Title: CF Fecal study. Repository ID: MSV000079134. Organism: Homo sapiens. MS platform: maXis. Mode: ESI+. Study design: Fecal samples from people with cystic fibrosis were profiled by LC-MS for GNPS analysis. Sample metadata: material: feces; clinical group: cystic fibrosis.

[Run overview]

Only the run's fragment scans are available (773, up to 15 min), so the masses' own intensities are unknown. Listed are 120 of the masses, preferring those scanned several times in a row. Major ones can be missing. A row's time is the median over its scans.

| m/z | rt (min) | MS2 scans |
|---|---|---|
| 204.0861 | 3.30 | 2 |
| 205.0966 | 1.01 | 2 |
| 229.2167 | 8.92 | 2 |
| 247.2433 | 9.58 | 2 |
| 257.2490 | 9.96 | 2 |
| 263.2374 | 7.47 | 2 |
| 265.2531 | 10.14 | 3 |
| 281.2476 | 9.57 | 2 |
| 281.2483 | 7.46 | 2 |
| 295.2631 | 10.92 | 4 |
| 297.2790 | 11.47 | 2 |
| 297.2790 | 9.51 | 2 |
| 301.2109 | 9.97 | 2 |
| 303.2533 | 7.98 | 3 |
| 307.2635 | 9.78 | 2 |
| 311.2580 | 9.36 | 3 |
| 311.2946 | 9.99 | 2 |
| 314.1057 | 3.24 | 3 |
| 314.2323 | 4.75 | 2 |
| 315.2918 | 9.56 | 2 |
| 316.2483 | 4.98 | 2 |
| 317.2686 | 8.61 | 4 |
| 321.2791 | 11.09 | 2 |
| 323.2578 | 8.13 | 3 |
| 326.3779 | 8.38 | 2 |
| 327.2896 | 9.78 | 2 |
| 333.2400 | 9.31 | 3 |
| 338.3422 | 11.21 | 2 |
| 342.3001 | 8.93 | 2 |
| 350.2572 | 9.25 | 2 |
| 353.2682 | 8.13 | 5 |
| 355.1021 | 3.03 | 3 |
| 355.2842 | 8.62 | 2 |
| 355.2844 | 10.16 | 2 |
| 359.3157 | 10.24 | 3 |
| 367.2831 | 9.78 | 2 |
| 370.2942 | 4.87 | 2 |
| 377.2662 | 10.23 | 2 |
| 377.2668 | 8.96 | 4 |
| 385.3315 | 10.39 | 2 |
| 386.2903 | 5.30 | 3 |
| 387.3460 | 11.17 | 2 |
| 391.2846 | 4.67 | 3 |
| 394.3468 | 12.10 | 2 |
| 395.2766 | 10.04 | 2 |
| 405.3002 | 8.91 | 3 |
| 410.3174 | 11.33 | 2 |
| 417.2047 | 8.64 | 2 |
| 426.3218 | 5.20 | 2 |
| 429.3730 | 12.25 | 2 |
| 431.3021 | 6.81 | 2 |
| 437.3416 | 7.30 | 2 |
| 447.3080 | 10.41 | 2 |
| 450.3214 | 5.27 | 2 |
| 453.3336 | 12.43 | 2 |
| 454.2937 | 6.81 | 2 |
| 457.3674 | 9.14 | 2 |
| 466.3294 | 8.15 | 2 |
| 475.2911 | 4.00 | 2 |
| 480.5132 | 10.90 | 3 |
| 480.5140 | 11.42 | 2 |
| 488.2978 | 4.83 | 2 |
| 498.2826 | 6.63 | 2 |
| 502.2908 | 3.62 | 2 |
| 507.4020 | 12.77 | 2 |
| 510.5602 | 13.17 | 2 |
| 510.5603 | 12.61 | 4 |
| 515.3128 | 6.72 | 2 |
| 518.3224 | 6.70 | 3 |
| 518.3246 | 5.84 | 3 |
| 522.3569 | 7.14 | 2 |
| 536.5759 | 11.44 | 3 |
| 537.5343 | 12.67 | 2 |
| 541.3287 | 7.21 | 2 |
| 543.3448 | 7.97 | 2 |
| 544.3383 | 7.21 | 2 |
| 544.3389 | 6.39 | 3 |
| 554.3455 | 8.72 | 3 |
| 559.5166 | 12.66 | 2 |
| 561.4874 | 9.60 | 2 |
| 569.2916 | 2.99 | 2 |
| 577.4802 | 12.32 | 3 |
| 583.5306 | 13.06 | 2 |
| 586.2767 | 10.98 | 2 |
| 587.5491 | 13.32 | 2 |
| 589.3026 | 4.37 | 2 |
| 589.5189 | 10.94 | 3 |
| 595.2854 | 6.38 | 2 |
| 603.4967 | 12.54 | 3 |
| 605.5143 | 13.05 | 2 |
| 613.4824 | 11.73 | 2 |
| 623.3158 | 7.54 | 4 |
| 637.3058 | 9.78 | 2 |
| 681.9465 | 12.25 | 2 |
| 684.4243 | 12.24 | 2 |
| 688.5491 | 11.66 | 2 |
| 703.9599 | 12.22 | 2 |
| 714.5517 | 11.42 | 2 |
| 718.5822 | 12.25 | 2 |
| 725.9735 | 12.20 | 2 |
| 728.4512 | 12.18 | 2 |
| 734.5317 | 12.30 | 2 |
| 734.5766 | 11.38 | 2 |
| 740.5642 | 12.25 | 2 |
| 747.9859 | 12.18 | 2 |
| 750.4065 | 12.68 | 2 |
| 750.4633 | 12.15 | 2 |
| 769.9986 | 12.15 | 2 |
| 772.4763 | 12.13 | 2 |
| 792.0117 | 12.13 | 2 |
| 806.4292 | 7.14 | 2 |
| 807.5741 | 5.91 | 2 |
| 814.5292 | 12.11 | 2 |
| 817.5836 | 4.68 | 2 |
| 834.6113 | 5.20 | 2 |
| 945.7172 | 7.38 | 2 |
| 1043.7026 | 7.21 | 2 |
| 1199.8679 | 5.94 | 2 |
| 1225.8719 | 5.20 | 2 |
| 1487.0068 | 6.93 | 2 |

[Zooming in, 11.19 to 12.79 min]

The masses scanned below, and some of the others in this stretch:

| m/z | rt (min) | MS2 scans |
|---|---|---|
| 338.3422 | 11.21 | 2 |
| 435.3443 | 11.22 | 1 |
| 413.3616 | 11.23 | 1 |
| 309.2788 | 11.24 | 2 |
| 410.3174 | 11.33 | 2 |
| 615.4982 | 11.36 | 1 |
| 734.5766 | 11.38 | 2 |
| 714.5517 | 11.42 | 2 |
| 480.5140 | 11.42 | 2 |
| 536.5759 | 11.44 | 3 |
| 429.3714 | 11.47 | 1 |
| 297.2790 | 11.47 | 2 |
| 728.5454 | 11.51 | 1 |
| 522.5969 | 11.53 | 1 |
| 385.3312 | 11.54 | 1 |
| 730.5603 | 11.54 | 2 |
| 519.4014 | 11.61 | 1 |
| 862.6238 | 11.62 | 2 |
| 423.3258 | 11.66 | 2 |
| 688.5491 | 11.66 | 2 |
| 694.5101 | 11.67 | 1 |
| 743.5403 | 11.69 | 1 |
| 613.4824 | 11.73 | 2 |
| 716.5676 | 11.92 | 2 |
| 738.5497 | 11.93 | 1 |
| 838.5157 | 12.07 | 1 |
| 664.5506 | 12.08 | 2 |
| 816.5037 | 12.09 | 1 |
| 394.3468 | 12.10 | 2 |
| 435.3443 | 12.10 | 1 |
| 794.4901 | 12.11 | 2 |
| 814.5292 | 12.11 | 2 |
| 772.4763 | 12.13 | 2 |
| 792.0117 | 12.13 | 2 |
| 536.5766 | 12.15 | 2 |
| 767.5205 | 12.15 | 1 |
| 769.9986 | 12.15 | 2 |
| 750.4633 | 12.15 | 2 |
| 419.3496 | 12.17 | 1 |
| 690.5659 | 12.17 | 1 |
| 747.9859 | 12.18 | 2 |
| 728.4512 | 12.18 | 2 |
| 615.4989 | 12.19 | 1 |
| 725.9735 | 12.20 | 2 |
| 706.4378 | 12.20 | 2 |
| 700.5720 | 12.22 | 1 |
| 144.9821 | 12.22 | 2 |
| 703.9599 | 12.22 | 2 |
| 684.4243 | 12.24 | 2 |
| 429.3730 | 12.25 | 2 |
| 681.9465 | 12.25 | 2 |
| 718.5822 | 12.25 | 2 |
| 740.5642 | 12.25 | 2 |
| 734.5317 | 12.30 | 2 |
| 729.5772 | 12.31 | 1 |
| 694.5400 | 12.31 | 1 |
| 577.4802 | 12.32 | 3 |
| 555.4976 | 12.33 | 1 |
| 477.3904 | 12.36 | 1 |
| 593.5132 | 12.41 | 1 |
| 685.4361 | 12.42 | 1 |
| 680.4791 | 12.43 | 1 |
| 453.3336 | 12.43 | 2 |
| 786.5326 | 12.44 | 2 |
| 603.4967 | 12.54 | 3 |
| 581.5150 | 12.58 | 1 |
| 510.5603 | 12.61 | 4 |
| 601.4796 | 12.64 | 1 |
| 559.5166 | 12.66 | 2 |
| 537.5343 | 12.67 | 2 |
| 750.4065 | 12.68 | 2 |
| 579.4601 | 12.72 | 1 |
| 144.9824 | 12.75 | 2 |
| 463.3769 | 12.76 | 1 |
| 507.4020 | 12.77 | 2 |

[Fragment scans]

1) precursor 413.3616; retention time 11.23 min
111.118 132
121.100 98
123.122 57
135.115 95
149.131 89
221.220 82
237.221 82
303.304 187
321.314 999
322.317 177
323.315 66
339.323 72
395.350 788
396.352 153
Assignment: Probably MG 22:1, C25H48O4, as [M+H]+.
Peak assignments: 395.350 C25H47O3+; 321.314 C22H41O+; 303.304 C22H39+; 237.221 C16H29O+; 121.100 C9H13+; 111.118 C8H15+

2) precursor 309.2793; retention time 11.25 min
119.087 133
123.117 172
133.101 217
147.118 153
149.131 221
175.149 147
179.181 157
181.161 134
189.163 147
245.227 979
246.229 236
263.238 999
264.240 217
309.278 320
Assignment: Likely formula C20H36O2 ([M+H]+, ion C20H37O2+). Class: Fatty Acyls.
Peak assignments: 309.278 C20H37O2+ (precursor); 263.238 C18H31O+; 245.227 C18H29+; 149.131 C11H17+; 133.101 C10H13+; 123.117 C9H15+

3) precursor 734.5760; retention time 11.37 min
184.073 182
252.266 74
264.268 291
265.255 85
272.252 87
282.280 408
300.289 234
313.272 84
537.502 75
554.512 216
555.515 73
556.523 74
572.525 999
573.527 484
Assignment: Likely formula C40H79NO10 ([M+H]+, ion C40H80NO10+). Class: Sphingolipids.
Peak assignments: 572.525 C34H70NO5+; 554.512 C34H68NO4+; 537.502 C38H65O+; 313.272 C19H37O3+; 300.289 C18H38NO2+; 282.280 C18H36NO+; 264.268 C18H34N+

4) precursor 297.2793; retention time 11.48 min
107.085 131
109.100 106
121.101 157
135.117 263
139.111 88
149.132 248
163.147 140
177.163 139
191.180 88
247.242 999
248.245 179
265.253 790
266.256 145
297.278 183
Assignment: Composition C19H37O2+; not identified further. Class: Fatty Acyls.
Peak assignments: 297.278 C19H37O2+ (precursor); 265.253 C18H33O+; 247.242 C18H31+; 163.147 C12H19+; 149.132 C11H17+; 139.111 C9H15O+; 135.117 C10H15+; 121.101 C9H13+; 109.100 C8H13+; 107.085 C8H11+

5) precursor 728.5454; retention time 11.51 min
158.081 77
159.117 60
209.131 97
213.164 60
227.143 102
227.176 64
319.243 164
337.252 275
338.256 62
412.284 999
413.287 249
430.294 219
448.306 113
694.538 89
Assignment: Tentatively CCCCCC=CCC=CCCCCCCCC(=O)OC1CCC2(C)C(C1)CC(O)C1C2CC(O)C2(C)C(C(C)CCC(=O)NCC(=O)O)CCC12 or a related isomer (C44H73NO7, [M+H]+). Class: Steroids and steroid derivatives.
Peak assignments: 448.306 C26H42NO5+; 430.294 C26H40NO4+; 412.284 C26H38NO3+; 337.252 C24H33O+; 319.243 C24H31+; 227.143 C16H19O+; 213.164 C16H21+; 209.131 C16H17+; 159.117 C12H15+; 158.081 C7H12NO3+
Possible structures for C44H73NO7 [M+H]+ (probability): 38% CCCCCC=CCC=CCCCCCCCC(=O)OC1CCC2(C)C(C1)CC(O)C1C2CC(O)C2(C)C(C(C)CCC(=O)NCC(=O)O)CCC12; 3% CCCCCCC(O)CC=CCCCCCCCC(=O)OC1CCC2(C)C(CCC3C2CC(=O)C2(C)C(C(C)CCC(=O)NCC(=O)O)CCC32)C1 (in silico); 59% other

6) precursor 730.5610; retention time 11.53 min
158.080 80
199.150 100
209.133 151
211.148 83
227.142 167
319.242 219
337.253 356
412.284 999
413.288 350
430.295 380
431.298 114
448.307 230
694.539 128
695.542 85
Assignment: Likely formula C44H75NO7 ([M+H]+, ion C44H76NO7+).
Peak assignments: 694.539 C44H72NO5+; 448.307 C26H42NO5+; 430.295 C26H40NO4+; 412.284 C26H38NO3+; 337.253 C24H33O+; 319.242 C24H31+; 227.142 C16H19O+; 211.148 C16H19+; 209.133 C16H17+; 158.080 C7H12NO3+
Possible structures for C44H75NO7 [M+H]+ (probability): 18% CCCCCCCCC=CCCCCCCCC(=O)OC1CCC2(C)C(C1)CC(O)C1C2CC(O)C2(C)C(C(C)CCC(=O)NCC(=O)O)CCC12 (in silico); 4% CCCCCCCCC=CCCCCCCCC(=O)OC1CC2C(C(O)CC3CC(O)CCC32C)C2CCC(C(C)CCC(=O)NCC(=O)O)C12C (in silico); 78% other

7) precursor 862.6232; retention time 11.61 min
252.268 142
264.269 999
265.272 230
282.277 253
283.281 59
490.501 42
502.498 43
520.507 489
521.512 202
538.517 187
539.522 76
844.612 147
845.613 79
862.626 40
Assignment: [M+H]+ of Hex2Cer 18:1;O2/16:0, C46H87NO13; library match, given at the level the spectrum supports. Double-bond positions are not determined.
Peak assignments: 862.626 C46H88NO13+ (precursor); 844.612 C46H86NO12+; 538.517 C34H68NO3+; 520.507 C34H66NO2+; 502.498 C34H64NO+; 282.277 C18H36NO+; 264.269 C18H34N+; 252.268 C17H34N+

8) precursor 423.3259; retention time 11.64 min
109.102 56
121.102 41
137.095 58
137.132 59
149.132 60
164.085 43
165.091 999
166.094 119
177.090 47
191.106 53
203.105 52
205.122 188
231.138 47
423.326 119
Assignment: Composition C29H43O2+; not identified further. Class: Prenol lipids.
Peak assignments: 423.326 C29H43O2+ (precursor); 231.138 C15H19O2+; 205.122 C13H17O2+; 203.105 C13H15O2+; 191.106 C12H15O2+; 177.090 C11H13O2+; 165.091 C10H13O2+; 149.132 C11H17+; 137.132 C10H17+; 137.095 C9H13O+; 109.102 C8H13+

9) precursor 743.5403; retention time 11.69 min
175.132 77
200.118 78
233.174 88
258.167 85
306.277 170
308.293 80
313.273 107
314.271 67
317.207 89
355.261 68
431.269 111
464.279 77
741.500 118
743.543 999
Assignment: Ion formula probably C43H76NaO8+. This ion alone may not settle the call.

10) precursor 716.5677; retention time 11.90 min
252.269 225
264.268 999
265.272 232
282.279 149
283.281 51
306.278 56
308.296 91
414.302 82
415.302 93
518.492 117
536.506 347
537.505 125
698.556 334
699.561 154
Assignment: Likely formula C40H77NO9 ([M+H]+, ion C40H78NO9+). Class: Sphingolipids.
Peak assignments: 698.556 C40H76NO8+; 537.505 C38H65O+; 536.506 C34H66NO3+; 518.492 C34H64NO2+; 306.278 C20H36NO+; 282.279 C18H36NO+; 264.268 C18H34N+; 252.269 C17H34N+

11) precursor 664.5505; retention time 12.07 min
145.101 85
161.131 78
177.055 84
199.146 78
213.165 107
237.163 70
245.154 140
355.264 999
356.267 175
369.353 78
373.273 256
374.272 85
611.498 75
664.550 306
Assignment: Ion formula probably C40H74NO6+. Class: Steroids and steroid derivatives.
Peak assignments: 664.550 C40H74NO6+ (precursor); 369.353 C27H45+; 355.264 C24H35O2+; 245.154 C16H21O2+; 237.163 C18H21+; 177.055 C10H9O3+; 145.101 C11H13+
Possible structures for C40H70O6 [M+NH4]+ (probability): 40% CCCCCCCCCCCCCCCC(=O)OC1CCC2(C)C(C1)CC(O)C1C2CC(O)C2(C)C(C(C)CCC(=O)O)CCC12; 60% other

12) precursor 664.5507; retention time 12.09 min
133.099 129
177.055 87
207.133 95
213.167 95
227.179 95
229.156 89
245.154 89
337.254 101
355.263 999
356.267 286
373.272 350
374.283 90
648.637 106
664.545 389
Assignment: Likely formula C40H70O6 ([M+NH4]+, ion C40H74NO6+). Class: Steroids and steroid derivatives.
Peak assignments: 664.545 C40H74NO6+ (precursor); 355.263 C24H35O2+; 337.254 C24H33O+; 245.154 C16H21O2+; 227.179 C17H23+; 177.055 C10H9O3+
Possible structures for C40H70O6 [M+NH4]+ (probability): 47% CCCCCCCCCCCCCCCC(=O)OC1CCC2(C)C(C1)CC(O)C1C2CC(O)C2(C)C(C(C)CCC(=O)O)CCC12; 53% other

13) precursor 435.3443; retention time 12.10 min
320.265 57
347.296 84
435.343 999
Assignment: Likely formula C25H48O4 ([M+Na]+, ion C25H48NaO4+). Class: Fatty Acyls. This ion alone may not settle the call.
Peak assignments: 435.343 C25H48NaO4+ (precursor); 347.296 C23H39O2+

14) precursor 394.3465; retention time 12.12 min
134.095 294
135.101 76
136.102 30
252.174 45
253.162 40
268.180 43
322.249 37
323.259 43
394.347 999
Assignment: Composition C28H44N+; not identified further. This scan alone may not settle the call.

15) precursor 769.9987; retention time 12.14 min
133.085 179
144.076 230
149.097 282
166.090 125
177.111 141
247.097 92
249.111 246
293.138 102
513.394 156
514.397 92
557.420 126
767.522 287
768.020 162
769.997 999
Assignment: Fragments with one fitting formula: 149.097 C10H13O+, 144.076 C5H10N3O2+.

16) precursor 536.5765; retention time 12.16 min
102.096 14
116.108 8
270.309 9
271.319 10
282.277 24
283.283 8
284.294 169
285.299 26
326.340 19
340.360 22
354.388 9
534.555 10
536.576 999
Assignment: Tentatively N-octadecyloctadecanamide, CCCCCCCCCCCCCCCCCCNC(=O)CCCCCCCCCCCCCCCCC or a related isomer (C36H73NO, [M+H]+). This scan alone may not settle the call.
Peak assignments: 536.576 C36H74NO+ (precursor); 326.340 C21H44NO+; 284.294 C18H38NO+; 116.108 C6H14NO+

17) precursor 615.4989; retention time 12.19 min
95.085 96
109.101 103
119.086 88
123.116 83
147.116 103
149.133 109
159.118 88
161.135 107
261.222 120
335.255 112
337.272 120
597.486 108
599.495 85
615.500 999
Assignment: Ion formula probably C39H67O5+.

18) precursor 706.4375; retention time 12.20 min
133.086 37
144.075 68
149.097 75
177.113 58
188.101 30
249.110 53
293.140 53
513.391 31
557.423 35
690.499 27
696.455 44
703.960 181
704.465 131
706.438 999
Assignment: Fragments with one fitting formula: 149.097 C10H13O+, 133.086 C6H13O3+. Possible markers: 133.086 (polyethylene glycol unit).

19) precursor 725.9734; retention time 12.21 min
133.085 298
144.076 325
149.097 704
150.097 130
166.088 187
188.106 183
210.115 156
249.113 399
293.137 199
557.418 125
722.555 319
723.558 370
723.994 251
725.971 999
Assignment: Fragments with one fitting formula: 149.097 C10H13O+, 144.076 C5H10N3O2+.

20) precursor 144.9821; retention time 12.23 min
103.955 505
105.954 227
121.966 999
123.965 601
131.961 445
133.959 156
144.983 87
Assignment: Likely inorganic or metal-containing ion.

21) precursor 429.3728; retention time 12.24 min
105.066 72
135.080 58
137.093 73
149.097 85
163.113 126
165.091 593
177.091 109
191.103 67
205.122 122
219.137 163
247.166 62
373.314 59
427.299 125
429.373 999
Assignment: Composition C29H49O2+; not identified further.
Peak assignments: 429.373 C29H49O2+ (precursor); 219.137 C14H19O2+; 205.122 C13H17O2+; 177.091 C11H13O2+; 165.091 C10H13O2+; 149.097 C10H13O+; 135.080 C9H11O+

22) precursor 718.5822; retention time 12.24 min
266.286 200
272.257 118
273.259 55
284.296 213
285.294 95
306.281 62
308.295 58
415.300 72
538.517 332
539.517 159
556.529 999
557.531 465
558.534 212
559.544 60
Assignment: A weak lead: HexCer 34:0;O3, C40H79NO9, [M+H]+.
Peak assignments: 559.544 C38H71O2+; 556.529 C34H70NO4+; 539.517 C38H67O+; 538.517 C34H68NO3+; 308.295 C20H38NO+; 306.281 C20H36NO+; 284.296 C18H38NO+; 272.257 C16H34NO2+

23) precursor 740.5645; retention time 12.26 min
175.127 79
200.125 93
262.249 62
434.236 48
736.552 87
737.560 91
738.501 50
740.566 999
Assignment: Appears at about the same time as scan 22, and together they fit one molecule, C40H79NO9, as [M+H]+ there and [M+Na]+ here. From this scan alone: Ion formula probably C42H78NO9+. This scan alone may not settle the call.

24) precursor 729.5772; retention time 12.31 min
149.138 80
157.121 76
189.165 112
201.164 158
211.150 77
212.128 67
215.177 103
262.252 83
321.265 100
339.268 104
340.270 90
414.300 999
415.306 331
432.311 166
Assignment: Ion formula probably C44H77N2O6+. This ion alone may not settle the call.
Peak assignments: 432.311 C26H42NO4+; 414.300 C26H40NO3+; 339.268 C24H35O+; 321.265 C17H37O5+; 262.252 C18H32N+; 212.128 C11H18NO3+; 201.164 C15H21+; 157.121 C9H17O2+

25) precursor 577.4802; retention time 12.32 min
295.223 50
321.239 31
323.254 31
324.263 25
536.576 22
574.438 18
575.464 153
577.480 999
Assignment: Ion formula probably C34H66NaO5+.

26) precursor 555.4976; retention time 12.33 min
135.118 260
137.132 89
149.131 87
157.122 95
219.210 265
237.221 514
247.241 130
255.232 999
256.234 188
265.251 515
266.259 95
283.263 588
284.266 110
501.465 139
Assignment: Tentatively 11-(11-hydroxyhexadecanoyloxy)octadecanoic acid, CCCCCCCC(CCCCCCCCCC(=O)O)OC(=O)CCCCCCCCCC(O)CCCCC or a related isomer (C34H66O5, [M+H]+).
Peak assignments: 501.465 C34H61O2+; 283.263 C18H35O2+; 265.251 C18H33O+; 255.232 C16H31O2+; 247.241 C18H31+; 237.221 C16H29O+; 219.210 C16H27+; 157.122 C9H17O2+; 137.132 C10H17+

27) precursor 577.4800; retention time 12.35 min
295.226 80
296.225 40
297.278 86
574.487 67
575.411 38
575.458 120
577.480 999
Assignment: Appears at about the same time as scan 26, and together they fit one molecule, C34H66O5, as [M+H]+ there and [M+Na]+ here. The ion is then C34H66NaO5+.

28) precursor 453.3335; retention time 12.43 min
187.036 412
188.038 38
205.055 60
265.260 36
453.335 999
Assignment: Composition C28H46NaO3+; not identified further. This ion alone may not settle the call.
Peak assignments: 453.335 C28H46NaO3+ (precursor); 187.036 C9H8NaO3+

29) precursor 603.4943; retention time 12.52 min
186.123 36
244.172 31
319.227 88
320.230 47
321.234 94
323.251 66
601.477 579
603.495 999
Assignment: Composition C36H68NaO5+; not identified further. This scan alone may not settle the call.

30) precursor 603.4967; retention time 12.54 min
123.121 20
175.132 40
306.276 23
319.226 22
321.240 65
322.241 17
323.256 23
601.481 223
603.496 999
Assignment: Likely formula C36H68O5 ([M+Na]+, ion C36H68NaO5+).

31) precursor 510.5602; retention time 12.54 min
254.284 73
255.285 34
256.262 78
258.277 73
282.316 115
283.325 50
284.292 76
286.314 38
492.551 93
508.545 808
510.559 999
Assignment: Composition C34H72NO+; not identified further.

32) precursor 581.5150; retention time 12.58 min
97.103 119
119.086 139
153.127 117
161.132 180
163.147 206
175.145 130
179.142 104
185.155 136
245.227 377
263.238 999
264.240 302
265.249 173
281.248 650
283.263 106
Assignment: Elutes with scan 30, and together they fit one molecule, C36H68O5, as [M+Na]+ there and [M+H]+ here. Tentatively 12-(12-hydroxyoctadecanoyloxy)octadec-9-enoic acid, CCCCCCC(O)CCCCCCCCCCC(=O)OC(CC=CCCCCCCCC(=O)O)CCCCCC or a related isomer (C36H68O5, [M+H]+). Class: Fatty Acyls. This scan alone may not settle the call.
Peak assignments: 283.263 C18H35O2+; 281.248 C18H33O2+; 263.238 C18H31O+; 245.227 C18H29+; 179.142 C12H19O+; 161.132 C12H17+; 153.127 C10H17O+
Possible structures for C36H68O5 [M+H]+ (probability): 31% 12-(12-hydroxyoctadecanoyloxy)octadec-9-enoic acid, CCCCCCC(O)CCCCCCCCCCC(=O)OC(CC=CCCCCCCCC(=O)O)CCCCCC; 9% 10-[(E)-17-carboxyheptadec-6-en-9-yl]oxyoctadecanoic acid, CCCCCC=CCC(CCCCCCCCC(=O)O)OC(CCCCCCCC)CCCCCCCCC(=O)O; 6% [(Z,12R)-12-hydroxyoctadec-9-enoyl] 12-hydroxyoctadecanoate, CCCCCCC(O)CC=CCCCCCCCC(=O)OC(=O)CCCCCCCCCCC(O)CCCCCC; 54% other

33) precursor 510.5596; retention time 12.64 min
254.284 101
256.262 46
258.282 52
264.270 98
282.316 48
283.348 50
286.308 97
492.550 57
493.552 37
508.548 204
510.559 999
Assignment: Composition C34H72NO+; not identified further. This scan alone may not settle the call.

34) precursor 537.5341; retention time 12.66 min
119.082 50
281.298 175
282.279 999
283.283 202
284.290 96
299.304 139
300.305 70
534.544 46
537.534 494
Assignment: Formula candidates: C34H69N2O2+, score 0.26.

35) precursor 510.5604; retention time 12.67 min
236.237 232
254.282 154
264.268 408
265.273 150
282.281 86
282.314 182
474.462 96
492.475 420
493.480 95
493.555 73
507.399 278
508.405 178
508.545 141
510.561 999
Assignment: Composition C34H72NO+; not identified further. This scan alone may not settle the call.

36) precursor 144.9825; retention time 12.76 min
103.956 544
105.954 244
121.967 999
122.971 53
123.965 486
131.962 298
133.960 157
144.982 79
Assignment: Likely inorganic or metal-containing ion.

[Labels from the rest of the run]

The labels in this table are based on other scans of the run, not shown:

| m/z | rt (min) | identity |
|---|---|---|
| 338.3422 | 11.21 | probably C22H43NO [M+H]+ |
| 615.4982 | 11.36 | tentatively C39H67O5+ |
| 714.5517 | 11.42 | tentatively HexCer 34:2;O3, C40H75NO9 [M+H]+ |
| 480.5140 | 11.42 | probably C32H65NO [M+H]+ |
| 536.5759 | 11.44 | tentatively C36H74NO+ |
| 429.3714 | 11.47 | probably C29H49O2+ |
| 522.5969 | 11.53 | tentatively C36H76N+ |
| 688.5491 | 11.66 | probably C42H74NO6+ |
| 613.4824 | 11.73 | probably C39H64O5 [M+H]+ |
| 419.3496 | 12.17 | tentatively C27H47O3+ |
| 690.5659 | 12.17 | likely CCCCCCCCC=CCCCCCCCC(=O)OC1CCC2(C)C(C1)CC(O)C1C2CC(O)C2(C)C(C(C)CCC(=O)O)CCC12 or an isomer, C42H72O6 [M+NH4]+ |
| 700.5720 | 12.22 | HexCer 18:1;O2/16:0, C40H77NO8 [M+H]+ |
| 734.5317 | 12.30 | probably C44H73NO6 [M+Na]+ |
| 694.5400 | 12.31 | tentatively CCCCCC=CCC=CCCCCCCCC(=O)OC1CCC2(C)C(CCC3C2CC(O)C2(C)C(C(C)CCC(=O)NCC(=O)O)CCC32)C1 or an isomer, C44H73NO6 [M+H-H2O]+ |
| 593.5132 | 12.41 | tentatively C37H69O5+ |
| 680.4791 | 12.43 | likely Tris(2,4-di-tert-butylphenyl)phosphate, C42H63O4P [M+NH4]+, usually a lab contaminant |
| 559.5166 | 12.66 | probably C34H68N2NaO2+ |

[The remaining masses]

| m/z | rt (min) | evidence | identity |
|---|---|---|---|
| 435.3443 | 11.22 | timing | probably [M+Na]+ of the molecule that gives 413.3616 (likely MG 22:1) |
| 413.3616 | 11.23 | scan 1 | likely MG 22:1, C25H48O4 [M+H]+ |
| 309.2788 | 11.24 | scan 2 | probably C20H36O2 [M+H]+ |
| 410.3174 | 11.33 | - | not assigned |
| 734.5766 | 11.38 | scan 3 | probably C40H79NO10 [M+H]+ |
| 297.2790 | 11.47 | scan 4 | C19H37O2+ |
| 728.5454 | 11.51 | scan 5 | tentatively CCCCCC=CCC=CCCCCCCCC(=O)OC1CCC2(C)C(C1)CC(O)C1C2CC(O)C2(C)C(C(C)CCC(=O)NCC(=O)O)CCC12 or an isomer, C44H73NO7 [M+H]+ |
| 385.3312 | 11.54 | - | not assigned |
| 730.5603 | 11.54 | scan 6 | probably C44H75NO7 [M+H]+ |
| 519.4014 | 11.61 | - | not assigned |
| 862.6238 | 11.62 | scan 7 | putatively Hex2Cer 18:1;O2/16:0, C46H87NO13 [M+H]+ |
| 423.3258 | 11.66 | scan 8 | C29H43O2+ |
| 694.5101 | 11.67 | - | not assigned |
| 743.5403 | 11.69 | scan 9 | tentatively C43H76NaO8+ |
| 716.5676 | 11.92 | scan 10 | probably C40H77NO9 [M+H]+ |
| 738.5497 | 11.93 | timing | probably [M+Na]+ of the molecule that gives 716.5676 (C40H77NO9) |
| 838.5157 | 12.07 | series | likely a PEG-type polymer or detergent, in a series with steps of C2H4O |
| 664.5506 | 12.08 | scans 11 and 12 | probably C40H70O6 [M+NH4]+ |
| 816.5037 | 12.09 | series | likely a PEG-type polymer or detergent, in a series with steps of C2H4O |
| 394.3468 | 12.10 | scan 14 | probably C28H44N+ |
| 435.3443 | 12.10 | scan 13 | probably C25H48O4 [M+Na]+ |
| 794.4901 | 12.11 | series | likely a PEG-type polymer or detergent, in a series with steps of C2H4O |
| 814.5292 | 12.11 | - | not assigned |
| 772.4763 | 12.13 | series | likely a PEG-type polymer or detergent, in a series with steps of C2H4O |
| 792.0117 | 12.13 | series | likely a PEG-type polymer or detergent, in a series with steps of C2H4O |
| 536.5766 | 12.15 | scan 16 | tentatively N-octadecyloctadecanamide or an isomer, C36H73NO [M+H]+, usually a lab contaminant |
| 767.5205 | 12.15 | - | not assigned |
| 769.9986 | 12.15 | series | likely a PEG-type polymer or detergent, in a series with steps of C2H4O |
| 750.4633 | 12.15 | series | likely a PEG-type polymer or detergent, in a series with steps of C2H4O |
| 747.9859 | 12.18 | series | likely a PEG-type polymer or detergent, in a series with steps of C2H4O |
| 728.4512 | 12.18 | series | likely a PEG-type polymer or detergent, in a series with steps of C2H4O |
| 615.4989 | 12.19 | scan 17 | tentatively C39H67O5+ |
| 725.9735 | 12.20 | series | likely a PEG-type polymer or detergent, in a series with steps of C2H4O |
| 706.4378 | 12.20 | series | likely a PEG-type polymer or detergent, in a series with steps of C2H4O |
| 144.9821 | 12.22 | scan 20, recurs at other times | probably an inorganic or metal-containing ion (perhaps background, or a peak's tail) |
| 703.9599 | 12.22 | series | likely a PEG-type polymer or detergent, in a series with steps of C2H4O |
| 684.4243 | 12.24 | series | likely a PEG-type polymer or detergent, in a series with steps of C2H4O |
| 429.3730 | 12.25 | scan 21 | C29H49O2+ |
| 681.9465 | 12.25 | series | likely a PEG-type polymer or detergent, in a series with steps of C2H4O |
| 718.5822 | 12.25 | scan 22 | tentatively HexCer 34:0;O3, C40H79NO9 [M+H]+ |
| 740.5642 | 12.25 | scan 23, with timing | tentatively C42H78NO9+, though it may just be [M+Na]+ of the molecule that gives 718.5822 (tentatively HexCer 34:0;O3) |
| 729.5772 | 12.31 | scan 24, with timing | probably [M+NH4]+ of the molecule that gives 694.5400 (C44H73NO6) |
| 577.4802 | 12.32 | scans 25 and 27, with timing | probably [M+Na]+ of the molecule that gives 555.4976 (C34H66O5) |
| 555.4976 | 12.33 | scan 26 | tentatively 11-(11-hydroxyhexadecanoyloxy)octadecanoic acid or an isomer, C34H66O5 [M+H]+ |
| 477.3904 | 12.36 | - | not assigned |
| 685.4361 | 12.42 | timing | probably [M+Na]+ of the molecule that gives 680.4791 (likely Tris(2,4-di-tert-butylphenyl)phosphate), usually a lab contaminant |
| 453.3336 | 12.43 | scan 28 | probably C28H46NaO3+ |
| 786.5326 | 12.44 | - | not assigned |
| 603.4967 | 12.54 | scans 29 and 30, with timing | probably [M+Na]+ of the molecule that gives 581.5150 (C36H68O5) |
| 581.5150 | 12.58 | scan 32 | tentatively 12-(12-hydroxyoctadecanoyloxy)octadec-9-enoic acid or an isomer, C36H68O5 [M+H]+ |
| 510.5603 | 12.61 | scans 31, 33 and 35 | probably C34H72NO+ |
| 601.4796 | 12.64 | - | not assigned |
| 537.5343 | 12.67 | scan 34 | not assigned |
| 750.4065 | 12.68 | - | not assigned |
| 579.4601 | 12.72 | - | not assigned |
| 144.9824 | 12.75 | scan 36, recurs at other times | probably an inorganic or metal-containing ion (perhaps background, or a peak's tail) |
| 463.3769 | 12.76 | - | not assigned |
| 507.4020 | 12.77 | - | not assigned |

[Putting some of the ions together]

- At 11.23 min, 2 masses probably come from one molecule, likely MG 22:1 (C25H48O4): 413.3616 [M+H]+ and 435.3443 [M+Na]+.
- At 11.92 min, 2 masses probably come from one molecule, C40H77NO9: 716.5676 [M+H]+ and 738.5497 [M+Na]+.
- At 12.31 min, 2 masses probably come from one molecule, tentatively CCCCCC=CCC=CCCCCCCCC(=O)OC1CCC2(C)C(CCC3C2CC(O)C2(C)C(C(C)CCC(=O)NCC(=O)O)CCC32)C1 or an isomer (C44H73NO6): 694.5400 [M+H-H2O]+ and 729.5772 [M+NH4]+.
- At 12.33 min, 2 masses probably come from one molecule, tentatively 11-(11-hydroxyhexadecanoyloxy)octadecanoic acid or an isomer (C34H66O5): 555.4976 [M+H]+ and 577.4802 [M+Na]+.
- At 12.43 min, 2 masses probably come from one molecule, likely Tris(2,4-di-tert-butylphenyl)phosphate (C42H63O4P), usually a lab contaminant: 680.4791 [M+NH4]+ and 685.4361 [M+Na]+.
- At 12.58 min, 2 masses probably come from one molecule, tentatively 12-(12-hydroxyoctadecanoyloxy)octadec-9-enoic acid or an isomer (C36H68O5): 581.5150 [M+H]+ and 603.4967 [M+Na]+.